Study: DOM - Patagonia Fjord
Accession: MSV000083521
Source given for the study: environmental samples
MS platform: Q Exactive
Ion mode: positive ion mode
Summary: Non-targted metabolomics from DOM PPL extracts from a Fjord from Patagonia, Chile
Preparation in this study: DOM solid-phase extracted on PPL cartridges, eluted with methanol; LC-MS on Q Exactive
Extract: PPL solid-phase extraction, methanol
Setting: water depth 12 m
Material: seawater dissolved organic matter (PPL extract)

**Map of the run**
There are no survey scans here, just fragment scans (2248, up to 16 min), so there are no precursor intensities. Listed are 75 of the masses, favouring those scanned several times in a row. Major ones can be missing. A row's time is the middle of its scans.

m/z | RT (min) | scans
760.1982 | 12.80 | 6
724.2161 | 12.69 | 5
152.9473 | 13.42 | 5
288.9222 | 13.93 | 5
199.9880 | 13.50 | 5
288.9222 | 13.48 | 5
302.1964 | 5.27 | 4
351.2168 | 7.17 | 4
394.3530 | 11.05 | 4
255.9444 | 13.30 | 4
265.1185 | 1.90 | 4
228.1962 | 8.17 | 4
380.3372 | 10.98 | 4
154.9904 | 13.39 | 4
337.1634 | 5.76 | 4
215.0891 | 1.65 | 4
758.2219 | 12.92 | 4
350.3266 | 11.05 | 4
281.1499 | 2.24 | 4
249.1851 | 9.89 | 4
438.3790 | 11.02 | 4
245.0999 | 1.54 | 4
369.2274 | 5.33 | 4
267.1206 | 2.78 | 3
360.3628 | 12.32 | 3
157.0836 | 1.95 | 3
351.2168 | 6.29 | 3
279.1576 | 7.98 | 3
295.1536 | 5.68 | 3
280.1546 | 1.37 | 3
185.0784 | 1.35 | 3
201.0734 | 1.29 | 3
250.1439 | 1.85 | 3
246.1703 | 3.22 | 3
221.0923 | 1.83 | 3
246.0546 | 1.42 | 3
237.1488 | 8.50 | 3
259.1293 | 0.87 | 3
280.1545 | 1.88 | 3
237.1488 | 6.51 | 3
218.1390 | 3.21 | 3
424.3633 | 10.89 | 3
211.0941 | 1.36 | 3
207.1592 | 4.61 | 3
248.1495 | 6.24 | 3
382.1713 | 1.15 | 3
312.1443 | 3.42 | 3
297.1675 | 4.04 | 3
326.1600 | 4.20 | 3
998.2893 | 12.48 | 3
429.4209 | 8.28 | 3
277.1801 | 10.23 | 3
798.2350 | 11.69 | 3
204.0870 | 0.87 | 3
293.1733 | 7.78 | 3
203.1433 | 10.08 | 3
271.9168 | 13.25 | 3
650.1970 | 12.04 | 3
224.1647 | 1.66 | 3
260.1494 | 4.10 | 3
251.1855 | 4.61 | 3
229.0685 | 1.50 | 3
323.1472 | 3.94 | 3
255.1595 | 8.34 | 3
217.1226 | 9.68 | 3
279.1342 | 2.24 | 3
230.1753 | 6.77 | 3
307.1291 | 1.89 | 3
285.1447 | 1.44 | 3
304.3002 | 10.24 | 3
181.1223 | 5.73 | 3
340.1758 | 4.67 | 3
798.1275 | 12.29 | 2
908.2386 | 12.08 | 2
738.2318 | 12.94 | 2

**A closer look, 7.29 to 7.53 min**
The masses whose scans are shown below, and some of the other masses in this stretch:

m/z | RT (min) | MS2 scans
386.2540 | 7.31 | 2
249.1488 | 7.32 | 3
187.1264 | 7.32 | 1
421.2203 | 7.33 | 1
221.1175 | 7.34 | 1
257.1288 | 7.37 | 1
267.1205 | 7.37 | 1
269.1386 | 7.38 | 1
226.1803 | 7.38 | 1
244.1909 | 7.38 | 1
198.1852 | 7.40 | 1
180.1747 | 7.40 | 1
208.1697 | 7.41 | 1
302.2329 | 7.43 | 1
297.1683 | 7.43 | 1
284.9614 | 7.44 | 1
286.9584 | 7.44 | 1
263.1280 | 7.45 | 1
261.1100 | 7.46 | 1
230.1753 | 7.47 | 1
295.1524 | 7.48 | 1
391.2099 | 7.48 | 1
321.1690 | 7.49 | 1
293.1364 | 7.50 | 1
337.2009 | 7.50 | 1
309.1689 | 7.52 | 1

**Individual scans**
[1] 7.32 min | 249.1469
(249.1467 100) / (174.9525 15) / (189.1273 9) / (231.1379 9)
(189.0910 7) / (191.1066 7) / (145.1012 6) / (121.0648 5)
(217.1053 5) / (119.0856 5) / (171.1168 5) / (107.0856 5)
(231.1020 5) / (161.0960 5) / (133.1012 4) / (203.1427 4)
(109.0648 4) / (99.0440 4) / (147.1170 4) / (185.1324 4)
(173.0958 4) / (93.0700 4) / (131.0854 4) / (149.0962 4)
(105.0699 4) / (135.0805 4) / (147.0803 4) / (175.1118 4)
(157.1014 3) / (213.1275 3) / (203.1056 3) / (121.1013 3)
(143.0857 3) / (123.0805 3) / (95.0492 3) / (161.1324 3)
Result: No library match. No confident formula. Precursor loses C2H6O to 203.1056. Low-mass fragments fit 171.1168 C13H15+, 161.1324 C12H17+, 157.1014 C12H13+, 149.0962 C10H13O+, 147.1170 C11H15+, 145.1012 C11H13+, 143.0857 C11H11+, 135.0805 C9H11O+, 133.1012 C10H13+, 131.0854 C10H11+, 121.0648 C8H9O+, 119.0856 C9H11+, 109.0648 C7H9O+, 107.0856 C8H11+, 105.0699 C8H9+, 99.0440 C5H7O2+, 95.0492 C6H7O+, 93.0700 C7H9+.

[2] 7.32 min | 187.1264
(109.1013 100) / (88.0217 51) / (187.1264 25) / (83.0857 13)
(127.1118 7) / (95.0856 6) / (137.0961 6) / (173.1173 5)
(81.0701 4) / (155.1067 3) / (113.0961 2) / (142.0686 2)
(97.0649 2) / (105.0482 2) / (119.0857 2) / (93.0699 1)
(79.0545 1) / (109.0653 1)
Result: C9H19N2S+; most likely C9H18N2S as [M+H]+. No structure assigned. Confidence 0.77.
Peak assignments: 187.1264 = C9H19N2S+ precursor; 109.1013 = C8H13+ loss of CH6N2S; 95.0856 = C7H11+ loss of C2H8N2S; 88.0217 = C3H6NS+ loss of C6H13N; 83.0857 = C6H11+
Ranked candidates for C9H18N2S [M+H]+: 3-cyclohexyl-1,1-dimethylthiourea, CN(C)C(=S)NC1CCCCC1, p=38%; not listed, p=62%

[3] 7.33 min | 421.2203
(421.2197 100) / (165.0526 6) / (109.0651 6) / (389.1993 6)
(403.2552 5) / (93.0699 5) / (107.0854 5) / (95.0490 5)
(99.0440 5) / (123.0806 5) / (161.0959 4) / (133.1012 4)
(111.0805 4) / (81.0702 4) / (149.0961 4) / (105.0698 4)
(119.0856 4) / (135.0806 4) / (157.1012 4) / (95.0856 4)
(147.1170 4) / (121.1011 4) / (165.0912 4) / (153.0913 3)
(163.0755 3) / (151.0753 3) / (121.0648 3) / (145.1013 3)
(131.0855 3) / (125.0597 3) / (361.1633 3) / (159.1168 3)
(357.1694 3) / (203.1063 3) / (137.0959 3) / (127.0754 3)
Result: C21H34NaO7+; most likely C21H34O7 as [M+Na]+. No structure assigned. Confidence 0.95.
Peak assignments: 421.2197 = C21H34NaO7+ precursor; 361.1633 = C18H26NaO6+ loss of C3H8O; 203.1063 = C13H15O2+; 165.0912 = C10H13O2+; 165.0526 = C7H10NaO3+; 163.0755 = C10H11O2+; 161.0959 = C11H13O+; 159.1168 = C12H15+; 157.1012 = C12H13+; 153.0913 = C9H13O2+; 151.0753 = C9H11O2+; 149.0961 = C10H13O+; 147.1170 = C11H15+; 145.1013 = C11H13+; 137.0959 = C9H13O+; 135.0806 = C9H11O+; 133.1012 = C10H13+; 131.0855 = C10H11+; 127.0754 = C7H11O2+; 125.0597 = C7H9O2+; 121.0648 = C8H9O+; 119.0856 = C9H11+; 111.0805 = C7H11O+; 109.0651 = C7H9O+; 107.0854 = C8H11+; 105.0698 = C8H9+; 99.0440 = C5H7O2+; 95.0856 = C7H11+; 95.0490 = C6H7O+; 93.0699 = C7H9+; 81.0702 = C6H9+
Ranked candidates for C21H34O7 [M+Na]+: Neorustmicin B, CCC1OC(=O)C(C)C(=O)C2(O)COC(OC)(CC(C)CC(C)=CC1(C)O)C2, p=40%; CCC1OC(=O)C(C)C(=O)CC(O)C(C)(OC)CC(C)C(=O)C(C)=CC1(C)O, p=5%; not listed, p=55%

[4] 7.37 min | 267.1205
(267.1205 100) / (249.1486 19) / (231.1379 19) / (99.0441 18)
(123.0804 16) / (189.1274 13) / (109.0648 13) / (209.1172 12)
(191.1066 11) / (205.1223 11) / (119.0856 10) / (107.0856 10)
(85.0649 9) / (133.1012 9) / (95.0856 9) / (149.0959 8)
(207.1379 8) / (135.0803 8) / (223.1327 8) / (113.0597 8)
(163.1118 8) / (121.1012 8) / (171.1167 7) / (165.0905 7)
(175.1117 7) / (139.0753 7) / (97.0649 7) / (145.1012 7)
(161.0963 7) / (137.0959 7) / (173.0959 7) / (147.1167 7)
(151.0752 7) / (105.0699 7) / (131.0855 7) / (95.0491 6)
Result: C12H20NaO5+; most likely C12H20O5 as [M+Na]+. No structure assigned. This scan alone may not settle the call. Confidence 0.77.
Peak assignments: 267.1205 = C12H20NaO5+ precursor; 209.1172 = C12H17O3+; 191.1066 = C12H15O2+; 175.1117 = C12H15O+; 173.0959 = C12H13O+; 165.0905 = C10H13O2+; 163.1118 = C11H15O+; 161.0963 = C11H13O+; 151.0752 = C9H11O2+; 149.0959 = C10H13O+; 147.1167 = C11H15+; 145.1012 = C11H13+; 139.0753 = C8H11O2+; 137.0959 = C9H13O+; 135.0803 = C9H11O+; 133.1012 = C10H13+; 131.0855 = C10H11+; 119.0856 = C9H11+; 113.0597 = C6H9O2+; 109.0648 = C7H9O+; 107.0856 = C8H11+; 105.0699 = C8H9+; 99.0441 = C5H7O2+; 97.0649 = C6H9O+; 95.0856 = C7H11+; 95.0491 = C6H7O+; 85.0649 = C5H9O+

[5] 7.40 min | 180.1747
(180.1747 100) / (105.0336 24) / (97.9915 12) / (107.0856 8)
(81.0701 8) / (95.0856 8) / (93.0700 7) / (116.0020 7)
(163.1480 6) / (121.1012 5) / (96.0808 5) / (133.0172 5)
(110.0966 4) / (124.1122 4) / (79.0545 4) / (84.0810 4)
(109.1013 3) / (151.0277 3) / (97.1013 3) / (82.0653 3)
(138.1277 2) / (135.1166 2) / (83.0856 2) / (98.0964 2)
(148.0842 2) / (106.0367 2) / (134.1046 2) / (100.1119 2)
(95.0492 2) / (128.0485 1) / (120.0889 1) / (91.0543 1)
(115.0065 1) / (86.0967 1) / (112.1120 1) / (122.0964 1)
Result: Ion formula C12H22N+; adduct and structure open. May be an in-source fragment. Confidence 0.91.
Peak assignments: 180.1747 = C12H22N+ precursor; 163.1480 = C12H19+ loss of NH3; 138.1277 = C9H16N+ loss of C3H6; 135.1166 = C10H15+ loss of C2H7N; 124.1122 = C8H14N+ loss of C4H8; 110.0966 = C7H12N+ loss of C5H10; 109.1013 = C8H13+ loss of C4H9N; 107.0856 = C8H11+ loss of C4H11N; 100.1119 = C6H14N+ loss of C6H8; 98.0964 = C6H12N+ loss of C6H10; 97.1013 = C7H13+ loss of C5H9N; 96.0808 = C6H10N+ loss of C6H12; 95.0856 = C7H11+ loss of C5H11N; 93.0700 = C7H9+ loss of C5H13N; 91.0543 = C7H7+; 84.0810 = C5H10N+ loss of C7H12; 83.0856 = C6H11+ loss of C6H11N; 82.0653 = C5H8N+ loss of C7H14; 81.0701 = C6H9+ loss of C6H13N; 79.0545 = C6H7+

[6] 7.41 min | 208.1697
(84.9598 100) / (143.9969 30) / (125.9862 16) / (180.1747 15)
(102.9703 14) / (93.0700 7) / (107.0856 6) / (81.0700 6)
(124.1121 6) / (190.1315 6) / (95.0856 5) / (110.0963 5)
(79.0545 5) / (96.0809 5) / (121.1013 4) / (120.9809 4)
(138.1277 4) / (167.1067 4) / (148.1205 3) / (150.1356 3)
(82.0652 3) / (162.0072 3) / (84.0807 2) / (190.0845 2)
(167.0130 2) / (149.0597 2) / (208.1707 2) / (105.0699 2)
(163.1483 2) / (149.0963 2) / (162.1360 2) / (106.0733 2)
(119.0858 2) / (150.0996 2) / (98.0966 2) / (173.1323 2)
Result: Ion formula probably C13H22NO+. Much of the strong signal is not assigned to this ion.

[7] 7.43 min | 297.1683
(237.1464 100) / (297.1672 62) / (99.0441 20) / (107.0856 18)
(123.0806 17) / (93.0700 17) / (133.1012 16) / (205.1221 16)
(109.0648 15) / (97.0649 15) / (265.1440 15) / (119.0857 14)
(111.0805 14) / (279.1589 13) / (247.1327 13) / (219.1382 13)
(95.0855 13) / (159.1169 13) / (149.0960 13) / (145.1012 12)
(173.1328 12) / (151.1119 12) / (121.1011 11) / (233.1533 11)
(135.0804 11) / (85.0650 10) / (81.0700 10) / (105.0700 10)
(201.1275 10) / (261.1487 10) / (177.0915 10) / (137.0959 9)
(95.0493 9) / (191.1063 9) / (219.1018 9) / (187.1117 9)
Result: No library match. Candidate ion formulas, none certain: C14H26NaO5+, score 0.14. Precursor loses C2H4O2 to 237.1464. Low-mass fragments fit 173.1328 C13H17+, 159.1169 C12H15+, 151.1119 C10H15O+, 149.0960 C10H13O+, 145.1012 C11H13+, 137.0959 C9H13O+, 135.0804 C9H11O+, 133.1012 C10H13+, 119.0857 C9H11+, 111.0805 C7H11O+, 109.0648 C7H9O+, 107.0856 C8H11+, 105.0700 C8H9+, 99.0441 C5H7O2+, 97.0649 C6H9O+, 95.0855 C7H11+, 95.0493 C6H7O+, 93.0700 C7H9+, 85.0650 C5H9O+, 81.0700 C6H9+.

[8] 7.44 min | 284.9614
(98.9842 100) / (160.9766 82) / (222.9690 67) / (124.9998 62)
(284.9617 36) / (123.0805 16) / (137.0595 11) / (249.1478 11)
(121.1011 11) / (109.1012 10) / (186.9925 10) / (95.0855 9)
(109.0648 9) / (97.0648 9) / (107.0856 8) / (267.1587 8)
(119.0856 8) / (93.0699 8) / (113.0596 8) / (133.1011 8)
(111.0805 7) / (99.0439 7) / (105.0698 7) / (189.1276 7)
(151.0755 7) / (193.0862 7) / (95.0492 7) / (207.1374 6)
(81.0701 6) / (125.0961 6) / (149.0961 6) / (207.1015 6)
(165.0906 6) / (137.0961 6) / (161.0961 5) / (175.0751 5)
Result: Tentatively Tris(2-chloroethyl) phosphate, O=P(OCCCl)(OCCCl)OCCCl or a related isomer (C6H12Cl3O4P, [M+H]+). Confidence 0.56.
Peak assignments: 284.9617 = C6H13Cl3O4P+ precursor; 97.0648 = C6H9O+; 95.0492 = C6H7O+; 81.0701 = C6H9+
Ranked candidates for C6H12Cl3O4P [M+H]+: Tris(2-chloroethyl) phosphate, O=P(OCCCl)(OCCCl)OCCCl, p=18%; not listed, p=82%

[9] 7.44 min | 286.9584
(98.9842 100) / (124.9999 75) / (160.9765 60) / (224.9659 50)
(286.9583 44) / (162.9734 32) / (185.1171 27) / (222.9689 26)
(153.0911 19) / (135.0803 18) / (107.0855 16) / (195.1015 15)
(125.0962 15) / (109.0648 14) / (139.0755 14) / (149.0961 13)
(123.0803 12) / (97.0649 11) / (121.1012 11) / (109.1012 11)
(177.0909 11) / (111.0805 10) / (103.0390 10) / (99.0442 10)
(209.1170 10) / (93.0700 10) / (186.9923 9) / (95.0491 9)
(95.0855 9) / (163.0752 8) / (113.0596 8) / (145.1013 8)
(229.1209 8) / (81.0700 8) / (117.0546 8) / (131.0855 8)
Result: Ion formula C6H13Cl3O4P+; adduct and structure open. The selected precursor is its M+2 isotope peak.

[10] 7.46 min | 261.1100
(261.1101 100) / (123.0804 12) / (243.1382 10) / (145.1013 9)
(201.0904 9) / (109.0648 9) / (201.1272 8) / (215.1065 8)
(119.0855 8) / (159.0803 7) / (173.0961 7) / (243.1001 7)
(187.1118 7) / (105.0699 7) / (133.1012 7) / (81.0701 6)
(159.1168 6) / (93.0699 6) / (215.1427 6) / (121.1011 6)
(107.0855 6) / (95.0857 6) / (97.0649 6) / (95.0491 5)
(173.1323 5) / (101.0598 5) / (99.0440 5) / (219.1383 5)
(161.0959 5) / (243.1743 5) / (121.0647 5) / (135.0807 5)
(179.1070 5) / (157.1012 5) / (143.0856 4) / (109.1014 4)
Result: C13H18NaO4+; most likely C13H18O4 as [M+Na]+. No structure assigned. This scan alone may not settle the call. Confidence 0.82.
Peak assignments: 261.1101 = C13H18NaO4+ precursor; 243.1001 = C13H16NaO3+ loss of H2O; 201.0904 = C13H13O2+; 187.1118 = C13H15O+; 179.1070 = C11H15O2+ loss of C2H3NaO2; 173.0961 = C12H13O+; 161.0959 = C11H13O+; 159.1168 = C12H15+; 159.0803 = C11H11O+; 157.1012 = C12H13+; 145.1013 = C11H13+; 143.0856 = C11H11+; 135.0807 = C9H11O+; 133.1012 = C10H13+; 121.0647 = C8H9O+; 119.0855 = C9H11+; 109.1014 = C8H13+; 109.0648 = C7H9O+; 107.0855 = C8H11+; 105.0699 = C8H9+; 101.0598 = C5H9O2+; 99.0440 = C5H7O2+; 97.0649 = C6H9O+; 95.0857 = C7H11+; 95.0491 = C6H7O+; 93.0699 = C7H9+; 81.0701 = C6H9+

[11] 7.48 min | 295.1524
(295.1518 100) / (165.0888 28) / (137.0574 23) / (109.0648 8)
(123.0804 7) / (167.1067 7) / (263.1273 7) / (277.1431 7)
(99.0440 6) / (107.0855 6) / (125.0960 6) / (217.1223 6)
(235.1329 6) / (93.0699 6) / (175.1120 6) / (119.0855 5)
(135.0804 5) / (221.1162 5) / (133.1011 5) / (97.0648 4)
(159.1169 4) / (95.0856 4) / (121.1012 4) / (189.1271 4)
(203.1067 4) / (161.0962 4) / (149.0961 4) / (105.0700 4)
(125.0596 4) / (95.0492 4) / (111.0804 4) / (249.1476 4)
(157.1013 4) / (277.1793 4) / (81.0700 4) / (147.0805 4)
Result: Ion formula probably C14H24NaO5+. This ion alone may not settle the call. Confidence 0.63.
Peak assignments: 295.1518 = C14H24NaO5+ precursor; 235.1329 = C14H19O3+; 217.1223 = C14H17O2+; 203.1067 = C13H15O2+; 189.1271 = C13H17O+; 175.1120 = C12H15O+; 167.1067 = C10H15O2+; 165.0888 = C8H14NaO2+; 161.0962 = C11H13O+; 159.1169 = C12H15+; 157.1013 = C12H13+; 149.0961 = C10H13O+; 147.0805 = C10H11O+; 137.0574 = C6H10NaO2+; 135.0804 = C9H11O+; 133.1011 = C10H13+; 125.0960 = C8H13O+; 125.0596 = C7H9O2+; 119.0855 = C9H11+; 111.0804 = C7H11O+; 109.0648 = C7H9O+; 107.0855 = C8H11+; 105.0700 = C8H9+; 99.0440 = C5H7O2+; 97.0648 = C6H9O+; 95.0856 = C7H11+; 95.0492 = C6H7O+; 93.0699 = C7H9+; 81.0700 = C6H9+

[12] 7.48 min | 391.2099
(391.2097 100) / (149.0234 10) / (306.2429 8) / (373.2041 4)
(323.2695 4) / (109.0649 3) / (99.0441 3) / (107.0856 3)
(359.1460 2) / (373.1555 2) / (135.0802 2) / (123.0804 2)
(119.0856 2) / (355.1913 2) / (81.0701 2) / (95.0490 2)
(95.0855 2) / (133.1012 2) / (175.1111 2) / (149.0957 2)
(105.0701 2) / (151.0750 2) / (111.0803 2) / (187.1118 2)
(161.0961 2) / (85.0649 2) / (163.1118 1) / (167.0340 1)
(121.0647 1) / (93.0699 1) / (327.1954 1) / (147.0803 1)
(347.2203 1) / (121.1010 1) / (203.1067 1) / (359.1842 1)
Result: C20H32NaO6+; most likely C20H32O6 as [M+Na]+. No structure assigned. This ion alone may not settle the call. Confidence 0.73.
Peak assignments: 391.2097 = C20H32NaO6+ precursor; 347.2203 = C19H32NaO4+ loss of CO2; 203.1067 = C13H15O2+; 187.1118 = C13H15O+; 175.1111 = C12H15O+; 167.0340 = C8H7O4+; 163.1118 = C11H15O+; 161.0961 = C11H13O+; 151.0750 = C9H11O2+; 149.0957 = C10H13O+; 149.0234 = C8H5O3+; 147.0803 = C10H11O+; 135.0802 = C9H11O+; 133.1012 = C10H13+; 121.0647 = C8H9O+; 119.0856 = C9H11+; 111.0803 = C7H11O+; 109.0649 = C7H9O+; 107.0856 = C8H11+; 105.0701 = C8H9+; 99.0441 = C5H7O2+; 95.0855 = C7H11+; 95.0490 = C6H7O+; 93.0699 = C7H9+; 85.0649 = C5H9O+; 81.0701 = C6H9+

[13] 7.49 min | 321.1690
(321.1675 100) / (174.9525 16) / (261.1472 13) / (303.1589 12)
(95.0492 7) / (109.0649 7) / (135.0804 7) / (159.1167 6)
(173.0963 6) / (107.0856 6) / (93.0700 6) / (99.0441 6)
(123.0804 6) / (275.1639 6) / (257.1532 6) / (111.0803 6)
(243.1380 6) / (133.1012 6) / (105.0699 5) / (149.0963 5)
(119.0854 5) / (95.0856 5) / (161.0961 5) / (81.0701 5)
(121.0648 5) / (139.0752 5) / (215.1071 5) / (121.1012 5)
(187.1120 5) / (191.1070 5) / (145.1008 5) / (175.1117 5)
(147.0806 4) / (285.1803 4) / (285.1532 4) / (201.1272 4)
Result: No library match. No confident formula. Precursor loses H2O to 303.1589, CH2O2 to 275.1639, C2H4O2 to 261.1472, C6H10O5 to 159.1167. Low-mass fragments fit 159.1167 C12H15+, 149.0963 C10H13O+, 145.1008 C11H13+, 135.0804 C9H11O+, 133.1012 C10H13+, 121.0648 C8H9O+, 119.0854 C9H11+, 111.0803 C7H11O+, 109.0649 C7H9O+, 107.0856 C8H11+, 105.0699 C8H9+, 99.0441 C5H7O2+, 95.0856 C7H11+, 95.0492 C6H7O+, 93.0700 C7H9+, 81.0701 C6H9+.

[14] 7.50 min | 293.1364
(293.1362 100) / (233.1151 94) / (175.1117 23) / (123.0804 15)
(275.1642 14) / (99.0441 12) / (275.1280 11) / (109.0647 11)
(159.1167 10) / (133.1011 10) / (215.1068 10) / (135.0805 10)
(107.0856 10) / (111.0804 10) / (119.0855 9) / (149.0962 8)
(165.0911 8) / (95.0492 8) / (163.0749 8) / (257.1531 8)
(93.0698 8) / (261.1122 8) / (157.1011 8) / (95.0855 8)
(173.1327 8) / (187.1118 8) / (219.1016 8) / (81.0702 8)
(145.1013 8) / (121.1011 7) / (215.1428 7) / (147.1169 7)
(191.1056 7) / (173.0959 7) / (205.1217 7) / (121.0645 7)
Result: Ion formula probably C14H22NaO5+. Confidence 0.87.
Peak assignments: 293.1362 = C14H22NaO5+ precursor; 233.1151 = C12H18NaO3+ loss of C2H4O2; 219.1016 = C13H15O3+; 215.1068 = C14H15O2+; 205.1217 = C13H17O2+; 187.1118 = C13H15O+; 175.1117 = C12H15O+; 173.1327 = C13H17+; 173.0959 = C12H13O+; 165.0911 = C10H13O2+; 163.0749 = C10H11O2+; 159.1167 = C12H15+; 157.1011 = C12H13+; 149.0962 = C10H13O+; 147.1169 = C11H15+; 145.1013 = C11H13+; 135.0805 = C9H11O+; 133.1011 = C10H13+; 121.0645 = C8H9O+; 119.0855 = C9H11+; 111.0804 = C7H11O+; 109.0647 = C7H9O+; 107.0856 = C8H11+; 99.0441 = C5H7O2+; 95.0855 = C7H11+; 95.0492 = C6H7O+; 93.0698 = C7H9+; 81.0702 = C6H9+
Ranked candidates for C14H22O5 [M+Na]+: CC(=O)OCC1C2(C)CCC(O2)C1(C)COC(C)=O, p=29%; CC(=O)OCC1CC2COCC2CC1COC(C)=O, p=4%; not listed, p=67%

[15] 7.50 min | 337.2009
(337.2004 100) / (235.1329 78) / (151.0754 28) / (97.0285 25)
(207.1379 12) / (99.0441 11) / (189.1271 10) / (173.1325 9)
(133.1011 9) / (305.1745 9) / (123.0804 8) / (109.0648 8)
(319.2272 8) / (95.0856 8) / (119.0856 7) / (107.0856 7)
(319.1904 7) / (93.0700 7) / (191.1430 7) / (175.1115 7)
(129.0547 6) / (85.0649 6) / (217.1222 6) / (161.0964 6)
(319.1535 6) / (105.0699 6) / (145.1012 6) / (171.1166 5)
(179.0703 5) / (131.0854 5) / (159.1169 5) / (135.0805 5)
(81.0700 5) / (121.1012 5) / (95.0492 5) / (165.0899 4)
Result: Ion formula C19H29O5+; adduct and structure open. Confidence 1.00.
Peak assignments: 337.2004 = C19H29O5+ precursor; 319.1904 = C19H27O4+ loss of H2O; 305.1745 = C18H25O4+ loss of CH4O; 235.1329 = C14H19O3+; 217.1222 = C14H17O2+; 207.1379 = C13H19O2+; 191.1430 = C13H19O+; 189.1271 = C13H17O+; 179.0703 = C10H11O3+; 175.1115 = C12H15O+; 173.1325 = C13H17+; 171.1166 = C13H15+; 161.0964 = C11H13O+; 159.1169 = C12H15+; 151.0754 = C9H11O2+; 145.1012 = C11H13+; 135.0805 = C9H11O+; 133.1011 = C10H13+; 131.0854 = C10H11+; 129.0547 = C6H9O3+; 119.0856 = C9H11+; 109.0648 = C7H9O+; 107.0856 = C8H11+; 105.0699 = C8H9+; 99.0441 = C5H7O2+; 97.0285 = C5H5O2+; 95.0856 = C7H11+; 95.0492 = C6H7O+; 93.0700 = C7H9+; 85.0649 = C5H9O+; 81.0700 = C6H9+

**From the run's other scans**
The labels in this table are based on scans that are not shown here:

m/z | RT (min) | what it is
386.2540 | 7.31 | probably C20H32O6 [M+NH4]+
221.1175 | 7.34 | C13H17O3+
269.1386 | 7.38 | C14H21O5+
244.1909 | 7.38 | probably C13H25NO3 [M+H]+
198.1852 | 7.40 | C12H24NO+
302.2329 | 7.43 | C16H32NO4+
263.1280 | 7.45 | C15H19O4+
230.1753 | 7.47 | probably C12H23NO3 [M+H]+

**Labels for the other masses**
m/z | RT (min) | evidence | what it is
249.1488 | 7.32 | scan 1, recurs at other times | unlabelled (perhaps background, or a peak's tail)
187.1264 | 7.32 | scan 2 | probably C9H18N2S [M+H]+
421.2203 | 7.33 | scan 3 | probably C21H34O7 [M+Na]+
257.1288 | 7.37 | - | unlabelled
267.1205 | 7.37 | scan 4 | probably C12H20O5 [M+Na]+
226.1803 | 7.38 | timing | probably [M+H-H2O]+ of the molecule that gives 244.1909 (C13H25NO3)
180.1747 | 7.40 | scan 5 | C12H22N+
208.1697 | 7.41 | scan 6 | tentatively C13H22NO+ (the spectrum may be mixed)
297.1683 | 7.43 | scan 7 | unlabelled
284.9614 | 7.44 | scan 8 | tentatively Tris(2-chloroethyl) phosphate or an isomer, C6H12Cl3O4P [M+H]+, usually a lab contaminant
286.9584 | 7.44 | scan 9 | perhaps an isotope peak of C6H13Cl3O4P+
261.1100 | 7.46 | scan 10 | probably C13H18O4 [M+Na]+
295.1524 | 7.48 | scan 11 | tentatively C14H24NaO5+
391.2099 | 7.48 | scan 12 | probably C20H32O6 [M+Na]+
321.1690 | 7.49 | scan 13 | unlabelled
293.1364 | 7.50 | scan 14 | tentatively C14H22NaO5+
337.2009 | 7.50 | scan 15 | C19H29O5+
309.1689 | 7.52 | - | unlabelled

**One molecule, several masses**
- At 7.38 min, 2 masses probably come from one molecule, C13H25NO3: 244.1909 [M+H]+ and 226.1803 [M+H-H2O]+.